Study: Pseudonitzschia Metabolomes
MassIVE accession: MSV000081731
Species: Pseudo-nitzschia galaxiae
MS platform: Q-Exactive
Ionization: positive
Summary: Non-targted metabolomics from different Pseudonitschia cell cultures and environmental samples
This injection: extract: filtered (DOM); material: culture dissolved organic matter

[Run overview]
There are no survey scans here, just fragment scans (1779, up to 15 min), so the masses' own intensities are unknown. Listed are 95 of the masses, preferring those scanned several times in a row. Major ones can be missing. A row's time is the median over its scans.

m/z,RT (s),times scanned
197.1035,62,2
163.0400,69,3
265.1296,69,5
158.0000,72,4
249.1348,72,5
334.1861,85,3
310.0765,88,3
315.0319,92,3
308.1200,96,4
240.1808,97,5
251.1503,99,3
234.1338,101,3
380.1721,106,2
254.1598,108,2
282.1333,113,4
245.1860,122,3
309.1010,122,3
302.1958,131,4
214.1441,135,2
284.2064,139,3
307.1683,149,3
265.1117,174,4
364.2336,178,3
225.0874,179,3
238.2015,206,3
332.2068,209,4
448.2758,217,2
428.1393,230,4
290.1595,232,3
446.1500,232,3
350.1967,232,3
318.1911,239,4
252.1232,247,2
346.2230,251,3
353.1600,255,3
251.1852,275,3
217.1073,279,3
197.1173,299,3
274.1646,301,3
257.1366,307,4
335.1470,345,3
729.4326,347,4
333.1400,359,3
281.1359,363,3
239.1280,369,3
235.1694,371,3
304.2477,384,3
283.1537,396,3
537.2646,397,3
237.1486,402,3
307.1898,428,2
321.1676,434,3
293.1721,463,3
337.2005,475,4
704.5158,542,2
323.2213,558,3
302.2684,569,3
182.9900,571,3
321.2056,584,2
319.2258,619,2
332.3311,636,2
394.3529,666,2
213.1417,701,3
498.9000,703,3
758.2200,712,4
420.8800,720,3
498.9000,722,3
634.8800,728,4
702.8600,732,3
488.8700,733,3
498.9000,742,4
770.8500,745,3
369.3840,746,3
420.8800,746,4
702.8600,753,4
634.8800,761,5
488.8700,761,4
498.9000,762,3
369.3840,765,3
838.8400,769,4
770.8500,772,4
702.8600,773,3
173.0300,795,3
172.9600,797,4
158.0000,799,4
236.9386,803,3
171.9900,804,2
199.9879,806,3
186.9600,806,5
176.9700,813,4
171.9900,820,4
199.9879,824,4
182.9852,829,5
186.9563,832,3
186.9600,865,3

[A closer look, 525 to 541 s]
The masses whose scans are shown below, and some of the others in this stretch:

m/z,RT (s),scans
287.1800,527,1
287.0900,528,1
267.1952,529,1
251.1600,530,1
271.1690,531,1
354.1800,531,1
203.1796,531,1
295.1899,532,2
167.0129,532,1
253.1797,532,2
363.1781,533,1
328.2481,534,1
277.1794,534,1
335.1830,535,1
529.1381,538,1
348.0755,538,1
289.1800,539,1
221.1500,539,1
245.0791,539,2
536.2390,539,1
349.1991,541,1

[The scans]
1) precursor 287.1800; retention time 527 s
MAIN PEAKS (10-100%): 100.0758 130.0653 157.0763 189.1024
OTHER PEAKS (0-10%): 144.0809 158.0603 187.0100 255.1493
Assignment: Small ions: 100.0758 C5H10NO+.

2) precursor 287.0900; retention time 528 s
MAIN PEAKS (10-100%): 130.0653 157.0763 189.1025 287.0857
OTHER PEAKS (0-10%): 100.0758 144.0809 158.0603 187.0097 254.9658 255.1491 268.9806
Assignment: Small ions: 157.0763 C10H9N2+, 144.0809 C10H10N+, 130.0653 C9H8N+, 100.0758 C5H10NO+. Often a marker: 130.0653 (indole methylene); isomers are possible.

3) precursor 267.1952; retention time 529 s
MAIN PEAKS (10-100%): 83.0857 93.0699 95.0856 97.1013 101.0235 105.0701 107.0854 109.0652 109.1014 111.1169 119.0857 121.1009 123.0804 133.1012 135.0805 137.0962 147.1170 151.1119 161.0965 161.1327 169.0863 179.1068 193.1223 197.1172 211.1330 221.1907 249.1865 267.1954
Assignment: The ion is C16H27O3+. Estimated probability 1.00.
Peak assignments: 83.0857 C6H11+ (C10H16O3 lost); 93.0699 C7H9+ (C9H18O3 lost); 95.0856 C7H11+ (C9H16O3 lost); 97.1013 C7H13+ (C9H14O3 lost); 101.0235 C4H5O3+ (C12H22 lost); 105.0701 C8H9+ (C8H18O3 lost); 107.0854 C8H11+ (C8H16O3 lost); 109.0652 C7H9O+ (C9H18O2 lost); 109.1014 C8H13+ (C8H14O3 lost); 111.1169 C8H15+ (C8H12O3 lost); 119.0857 C9H11+ (C7H16O3 lost); 121.1009 C9H13+ (C7H14O3 lost); 123.0804 C8H11O+ (C8H16O2 lost); 133.1012 C10H13+ (C6H14O3 lost); 135.0805 C9H11O+ (C7H16O2 lost); 137.0962 C9H13O+ (C7H14O2 lost); 147.1170 C11H15+ (C5H12O3 lost); 151.1119 C10H15O+ (C6H12O2 lost); 161.1327 C12H17+ (C4H10O3 lost); 169.0863 C9H13O3+ (C7H14 lost); 179.1068 C11H15O2+ (C5H12O lost); 193.1223 C12H17O2+ (C4H10O lost); 197.1172 C11H17O3+ (C5H10 lost); 211.1330 C12H19O3+ (C4H8 lost); 221.1907 C15H25O+ (CH2O2 lost); 249.1865 C16H25O2+ (H2O lost); 267.1954 precursor

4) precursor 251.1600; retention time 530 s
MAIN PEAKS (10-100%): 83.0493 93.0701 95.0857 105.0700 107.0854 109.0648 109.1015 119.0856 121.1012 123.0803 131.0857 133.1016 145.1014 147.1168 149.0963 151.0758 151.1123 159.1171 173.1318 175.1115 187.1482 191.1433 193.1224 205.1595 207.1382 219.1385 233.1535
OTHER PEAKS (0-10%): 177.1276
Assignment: Small ions: 133.1016 C10H13+, 95.0857 C7H11+, 83.0493 C5H7O+.

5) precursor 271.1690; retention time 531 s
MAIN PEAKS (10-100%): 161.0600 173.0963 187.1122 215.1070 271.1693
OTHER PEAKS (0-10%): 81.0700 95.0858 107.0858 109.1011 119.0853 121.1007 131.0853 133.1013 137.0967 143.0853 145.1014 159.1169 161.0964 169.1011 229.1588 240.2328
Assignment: The ion is C18H23O2+. Estimated probability 1.00.
Peak assignments: 109.1011 C8H13+ (C10H10O2 lost); 145.1014 C11H13+ (C7H10O2 lost); 161.0600 C10H9O2+ (C8H14 lost); 173.0963 C12H13O+ (C6H10O lost); 187.1122 C13H15O+ (C5H8O lost); 215.1070 C14H15O2+ (C4H8 lost); 229.1588 C16H21O+ (C2H2O lost); 271.1693 precursor

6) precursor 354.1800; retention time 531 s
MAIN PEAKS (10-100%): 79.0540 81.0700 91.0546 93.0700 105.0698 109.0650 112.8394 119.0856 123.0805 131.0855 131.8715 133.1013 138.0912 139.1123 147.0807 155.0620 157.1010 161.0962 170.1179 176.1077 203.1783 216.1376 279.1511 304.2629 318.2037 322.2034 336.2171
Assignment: Losses from the precursor: HCl to 318.2037. Small ions: 170.1179 C9H16NO2+, 157.1010 C12H13+, 139.1123 C9H15O+, 133.1013 C10H13+, 131.0855 C10H11+, 119.0856 C9H11+, 109.0650 C7H9O+, 105.0698 C8H9+, 93.0700 C7H9+, 91.0546 C7H7+, 81.0700 C6H9+, 79.0540 C6H7+.

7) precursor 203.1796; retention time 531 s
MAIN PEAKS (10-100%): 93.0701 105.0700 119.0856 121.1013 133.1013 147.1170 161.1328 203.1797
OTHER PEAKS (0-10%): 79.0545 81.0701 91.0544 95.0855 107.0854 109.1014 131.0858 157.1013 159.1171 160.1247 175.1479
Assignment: The ion is C15H23+. Estimated probability 1.00.
Peak assignments: 79.0545 C6H7+ (C9H16 lost); 91.0544 C7H7+ (C8H16 lost); 93.0701 C7H9+ (C8H14 lost); 95.0855 C7H11+ (C8H12 lost); 105.0700 C8H9+ (C7H14 lost); 107.0854 C8H11+ (C7H12 lost); 109.1014 C8H13+ (C7H10 lost); 119.0856 C9H11+ (C6H12 lost); 121.1013 C9H13+ (C6H10 lost); 133.1013 C10H13+ (C5H10 lost); 147.1170 C11H15+ (C4H8 lost); 161.1328 C12H17+ (C3H6 lost); 203.1797 precursor

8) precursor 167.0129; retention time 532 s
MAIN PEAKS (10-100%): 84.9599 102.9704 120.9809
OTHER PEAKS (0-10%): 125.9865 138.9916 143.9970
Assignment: Likely inorganic or metal-containing ion. Estimated probability 0.80.

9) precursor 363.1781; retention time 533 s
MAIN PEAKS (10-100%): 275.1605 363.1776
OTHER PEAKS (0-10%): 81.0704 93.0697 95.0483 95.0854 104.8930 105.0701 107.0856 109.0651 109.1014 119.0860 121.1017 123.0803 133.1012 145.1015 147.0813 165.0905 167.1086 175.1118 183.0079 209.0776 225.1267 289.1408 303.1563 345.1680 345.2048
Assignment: Tentative composition C18H28NaO6+. Estimated probability 0.83.
Peak assignments: 81.0704 C6H9+; 93.0697 C7H9+; 95.0483 C6H7O+; 95.0854 C7H11+; 105.0701 C8H9+; 107.0856 C8H11+; 109.0651 C7H9O+; 109.1014 C8H13+; 119.0860 C9H11+; 121.1017 C9H13+; 123.0803 C8H11O+; 133.1012 C10H13+; 145.1015 C11H13+; 147.0813 C10H11O+; 165.0905 C10H13O2+ (C8H15NaO4 lost); 175.1118 C12H15O+ (C6H13NaO5 lost); 209.0776 C9H14NaO4+ (C9H14O2 lost); 225.1267 C16H17O+; 289.1408 C15H22NaO4+ (C3H6O2 lost); 303.1563 C16H24NaO4+ (C2H4O2 lost); 345.1680 C18H26NaO5+ (H2O lost); 363.1776 precursor

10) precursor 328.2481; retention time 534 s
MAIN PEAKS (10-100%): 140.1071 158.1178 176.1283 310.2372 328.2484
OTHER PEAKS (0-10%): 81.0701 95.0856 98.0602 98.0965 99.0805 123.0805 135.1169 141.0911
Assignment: [M+H]+ of C18H33NO4; probably CC(C)CC1NC(=O)CCCCCCCC(C)OC(=O)CC1O or a near isomer. Estimated probability 0.77.
Possible structures for C18H33NO4 [M+H]+ (probability): CC(C)CC1NC(=O)CCCCCCCC(C)OC(=O)CC1O (32%); none of these (68%)
Peak assignments: 95.0856 C7H11+; 99.0805 C6H11O+; 123.0805 C8H11O+; 140.1071 C8H14NO+ (C10H20O3 lost); 141.0911 C8H13O2+ (C10H21NO2 lost); 158.1178 C8H16NO2+ (C10H18O2 lost); 176.1283 C8H18NO3+ (C10H16O lost); 310.2372 C18H32NO3+ (H2O lost); 328.2484 precursor

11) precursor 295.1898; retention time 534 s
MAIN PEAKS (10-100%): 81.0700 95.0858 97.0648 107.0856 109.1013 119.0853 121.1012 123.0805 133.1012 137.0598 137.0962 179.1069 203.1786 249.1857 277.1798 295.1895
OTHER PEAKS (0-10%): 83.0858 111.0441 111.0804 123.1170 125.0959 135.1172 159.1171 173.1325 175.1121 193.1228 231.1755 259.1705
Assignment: Ion C17H27O4+, likely [M+H]+ of C17H26O4; structure open. Estimated probability 0.80.
Peak assignments: 81.0700 C6H9+; 83.0858 C6H11+; 95.0858 C7H11+; 97.0648 C6H9O+ (C11H18O3 lost); 107.0856 C8H11+ (C9H16O4 lost); 109.1013 C8H13+ (C9H14O4 lost); 111.0441 C6H7O2+ (C11H20O2 lost); 111.0804 C7H11O+ (C10H16O3 lost); 119.0853 C9H11+ (C8H16O4 lost); 121.1012 C9H13+ (C8H14O4 lost); 123.0805 C8H11O+ (C9H16O3 lost); 123.1170 C9H15+ (C8H12O4 lost); 125.0959 C8H13O+ (C9H14O3 lost); 133.1012 C10H13+ (C7H14O4 lost); 135.1172 C10H15+ (C7H12O4 lost); 137.0598 C8H9O2+ (C9H18O2 lost); 137.0962 C9H13O+ (C8H14O3 lost); 159.1171 C12H15+ (C5H12O4 lost); 173.1325 C13H17+ (C4H10O4 lost); 175.1121 C12H15O+ (C5H12O3 lost); 179.1069 C11H15O2+ (C6H12O2 lost); 193.1228 C12H17O2+ (C5H10O2 lost); 203.1786 C15H23+ (C2H4O4 lost); 231.1755 C16H23O+ (CH2O2 + H2O lost); 249.1857 C16H25O2+ (CH2O2 lost); 259.1705 C17H23O2+ (2 H2O lost); 277.1798 C17H25O3+ (H2O lost); 295.1895 precursor

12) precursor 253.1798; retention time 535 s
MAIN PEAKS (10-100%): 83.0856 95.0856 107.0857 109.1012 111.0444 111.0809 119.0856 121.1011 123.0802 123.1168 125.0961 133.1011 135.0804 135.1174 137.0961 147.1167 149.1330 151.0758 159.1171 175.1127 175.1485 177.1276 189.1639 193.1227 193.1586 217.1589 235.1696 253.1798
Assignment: Ion C15H25O3+, likely [M+H]+ of C15H24O3; structure open. Estimated probability 0.93.
Peak assignments: 83.0856 C6H11+ (C9H14O3 lost); 95.0856 C7H11+ (C8H14O3 lost); 107.0857 C8H11+ (C7H14O3 lost); 109.1012 C8H13+ (C7H12O3 lost); 111.0444 C6H7O2+ (C9H18O lost); 111.0809 C7H11O+ (C8H14O2 lost); 119.0856 C9H11+ (C6H14O3 lost); 121.1011 C9H13+ (C6H12O3 lost); 123.0802 C8H11O+ (C7H14O2 lost); 123.1168 C9H15+ (C6H10O3 lost); 125.0961 C8H13O+ (C7H12O2 lost); 133.1011 C10H13+ (C5H12O3 lost); 135.0804 C9H11O+ (C6H14O2 lost); 135.1174 C10H15+ (C5H10O3 lost); 137.0961 C9H13O+ (C6H12O2 lost); 147.1167 C11H15+ (C4H10O3 lost); 149.1330 C11H17+ (C4H8O3 lost); 151.0758 C9H11O2+ (C6H14O lost); 159.1171 C12H15+; 175.1127 C12H15O+; 175.1485 C13H19+ (C2H6O3 lost); 177.1276 C12H17O+ (C3H8O2 lost); 189.1639 C14H21+ (CH2O2 + H2O lost); 193.1227 C12H17O2+ (C3H8O lost); 193.1586 C13H21O+ (C2H4O2 lost); 217.1589 C15H21O+ (2 H2O lost); 235.1696 C15H23O2+ (H2O lost); 253.1798 precursor

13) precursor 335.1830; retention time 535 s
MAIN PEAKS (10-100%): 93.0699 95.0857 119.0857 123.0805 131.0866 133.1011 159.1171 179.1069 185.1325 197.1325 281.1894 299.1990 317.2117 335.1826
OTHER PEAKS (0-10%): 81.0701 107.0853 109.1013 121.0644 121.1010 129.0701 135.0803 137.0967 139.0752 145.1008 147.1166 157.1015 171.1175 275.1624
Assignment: Tentative composition C17H28NaO5+. Estimated probability 0.69.
Possible structures for C17H28O5 [M+Na]+ (probability): Arteether, CCOC1OC2OC3(C)CCC4C(C)CCC(C1C)C24OO3 (17%); none of these (83%)
Peak assignments: 81.0701 C6H9+; 93.0699 C7H9+; 95.0857 C7H11+; 107.0853 C8H11+; 109.1013 C8H13+; 119.0857 C9H11+; 121.0644 C8H9O+; 121.1010 C9H13+; 123.0805 C8H11O+; 129.0701 C10H9+; 131.0866 C10H11+; 133.1011 C10H13+; 135.0803 C9H11O+; 137.0967 C9H13O+ (C8H15NaO4 lost); 139.0752 C8H11O2+ (C9H17NaO3 lost); 145.1008 C11H13+; 147.1166 C11H15+ (C6H13NaO5 lost); 157.1015 C12H13+; 159.1171 C12H15+; 171.1175 C13H15+; 179.1069 C11H15O2+ (C6H13NaO3 lost); 185.1325 C14H17+; 197.1325 C15H17+; 275.1624 C15H24NaO3+ (C2H4O2 lost); 335.1826 precursor

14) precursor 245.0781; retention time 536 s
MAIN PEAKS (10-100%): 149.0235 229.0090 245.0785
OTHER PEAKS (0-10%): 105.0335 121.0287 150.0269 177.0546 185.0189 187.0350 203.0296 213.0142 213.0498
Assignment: Likely Diethyl phthalate, CCOC(=O)c1ccccc1C(=O)OCC (C12H14O4, [M+Na]+). Estimated probability 0.80. Likely class: Benzene and substituted derivatives.
Possible structures for C12H14O4 [M+Na]+ (probability): Diethyl phthalate, CCOC(=O)c1ccccc1C(=O)OCC (80%); 3,3-diethoxy-2-benzofuran-1-one, CCOC1(OCC)OC(=O)c2ccccc21 (9%); diethyl benzene-1,4-dicarboxylate, CCOC(=O)c1ccc(C(=O)OCC)cc1 (4%); diethyl (2E,6E)-octa-2,6-dien-4-ynedioate, CCOC(=O)C=CC#CC=CC(=O)OCC (3%); none of these (4%)
Peak assignments: 105.0335 C7H5O+ benzoyl; 149.0235 C8H5O3+ (C4H9NaO lost); 177.0546 C10H9O3+ (*C(=O)c1ccccc1C(=O)OCC); 245.0785 precursor

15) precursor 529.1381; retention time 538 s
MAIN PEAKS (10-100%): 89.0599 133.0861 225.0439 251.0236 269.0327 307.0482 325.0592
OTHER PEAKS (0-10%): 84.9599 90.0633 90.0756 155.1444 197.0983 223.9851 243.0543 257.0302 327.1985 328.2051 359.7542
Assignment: Small ions: 133.0861 C6H13O3+, 89.0599 C4H9O2+. Often a marker: 133.0861 (polyethylene glycol unit), 89.0599 (polyethylene glycol unit); isomers are possible.

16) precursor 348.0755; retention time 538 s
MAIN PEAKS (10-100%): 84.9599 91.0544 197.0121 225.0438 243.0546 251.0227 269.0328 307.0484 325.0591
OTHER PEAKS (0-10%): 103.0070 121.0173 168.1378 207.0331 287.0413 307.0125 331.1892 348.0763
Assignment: Likely metal adduct ion. Estimated probability 0.64.

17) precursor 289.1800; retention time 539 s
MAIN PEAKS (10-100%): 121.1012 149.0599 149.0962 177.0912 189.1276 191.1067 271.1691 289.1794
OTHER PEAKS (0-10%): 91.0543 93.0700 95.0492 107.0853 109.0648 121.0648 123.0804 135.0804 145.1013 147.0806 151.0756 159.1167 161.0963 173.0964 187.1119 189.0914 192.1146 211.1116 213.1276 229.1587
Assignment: The ion is C18H25O3+. Estimated probability 1.00.
Peak assignments: 93.0700 C7H9+ (C11H16O3 lost); 109.0648 C7H9O+ (C11H16O2 lost); 121.0648 C8H9O+ (C10H16O2 lost); 121.1012 C9H13+ (C9H12O3 lost); 147.0806 C10H11O+ (C8H14O2 lost); 149.0599 C9H9O2+ (C9H16O lost); 149.0962 C10H13O+ (C8H12O2 lost); 151.0756 C9H11O2+ (C9H14O lost); 173.0964 C12H13O+ (C6H12O2 lost); 177.0912 C11H13O2+ (C7H12O lost); 187.1119 C13H15O+ (C5H10O2 lost); 189.1276 C13H17O+ (C5H8O2 lost); 191.1067 C12H15O2+ (C6H10O lost); 213.1276 C15H17O+ (C3H8O2 lost); 229.1587 C16H21O+ (C2H4O2 lost); 271.1691 C18H23O2+ (H2O lost); 289.1794 precursor

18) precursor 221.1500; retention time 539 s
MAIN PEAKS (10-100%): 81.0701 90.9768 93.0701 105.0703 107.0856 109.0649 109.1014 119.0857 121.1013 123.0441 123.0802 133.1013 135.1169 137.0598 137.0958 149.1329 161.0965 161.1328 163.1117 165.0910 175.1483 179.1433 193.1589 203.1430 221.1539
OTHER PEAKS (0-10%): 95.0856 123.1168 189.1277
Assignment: Small ions: 123.1168 C9H15+, 109.1014 C8H13+, 95.0856 C7H11+, 81.0701 C6H9+.

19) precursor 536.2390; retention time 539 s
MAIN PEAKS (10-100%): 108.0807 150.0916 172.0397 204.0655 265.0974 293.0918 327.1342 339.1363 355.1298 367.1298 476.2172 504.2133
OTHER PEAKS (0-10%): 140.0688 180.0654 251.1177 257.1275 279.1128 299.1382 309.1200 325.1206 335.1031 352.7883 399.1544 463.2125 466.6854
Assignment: Ion C29H34N3O7+, likely [M+H]+ of C29H33N3O7; structure open. Estimated probability 0.96. Likely class: Tetrapyrroles and derivatives.
Peak assignments: 108.0807 C7H10N+; 150.0916 C9H12NO+; 172.0397 C10H6NO2+; 180.0654 C9H10NO3+; 204.0655 C11H10NO3+; 251.1177 C16H15N2O+; 257.1275 C15H17N2O2+; 265.0974 C16H13N2O2+; 279.1128 C17H15N2O2+; 293.0918 C17H13N2O3+; 299.1382 C17H19N2O3+; 327.1342 C18H19N2O4+; 335.1031 C19H15N2O4+; 339.1363 C22H17N3O+•; 355.1298 C19H19N2O5+ (C10H15NO2 lost); 367.1298 C20H19N2O5+ (C9H15NO2 lost); 399.1544 C21H23N2O6+ (C8H11NO lost); 463.2125 C28H31O6+ (CH3N3O lost); 476.2172 C27H30N3O5+ (C2H4O2 lost); 504.2133 C28H30N3O6+ (CH4O lost)

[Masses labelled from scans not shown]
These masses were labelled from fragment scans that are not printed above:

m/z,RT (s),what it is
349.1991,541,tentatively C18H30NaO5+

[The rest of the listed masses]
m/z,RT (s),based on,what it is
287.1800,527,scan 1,unknown
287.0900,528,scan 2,unknown
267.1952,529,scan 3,C16H27O3+
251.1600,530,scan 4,unknown
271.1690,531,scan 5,C18H23O2+
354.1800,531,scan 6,unknown
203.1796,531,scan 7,C15H23+
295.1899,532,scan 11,probably C17H26O4 [M+H]+
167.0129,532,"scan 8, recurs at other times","probably an inorganic or metal-containing ion (perhaps background, or a peak's tail)"
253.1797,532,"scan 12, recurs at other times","probably C15H24O3 [M+H]+ (perhaps background, or a peak's tail)"
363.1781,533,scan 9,tentatively C18H28NaO6+
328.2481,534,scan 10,"likely CC(C)CC1NC(=O)CCCCCCCC(C)OC(=O)CC1O or an isomer, C18H33NO4 [M+H]+"
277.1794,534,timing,probably [M+H-H2O]+ of the molecule that gives 295.1899 (C17H26O4)
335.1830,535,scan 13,tentatively C17H28NaO5+
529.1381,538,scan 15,unknown
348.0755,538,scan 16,probably a metal adduct ion
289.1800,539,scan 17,C18H25O3+
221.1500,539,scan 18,unknown
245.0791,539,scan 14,"likely Diethyl phthalate, C12H14O4 [M+Na]+, usually a lab contaminant"
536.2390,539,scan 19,probably C29H33N3O7 [M+H]+

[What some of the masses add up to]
- At 532 s, 2 masses probably come from one molecule, C17H26O4: 295.1899 [M+H]+ and 277.1794 [M+H-H2O]+.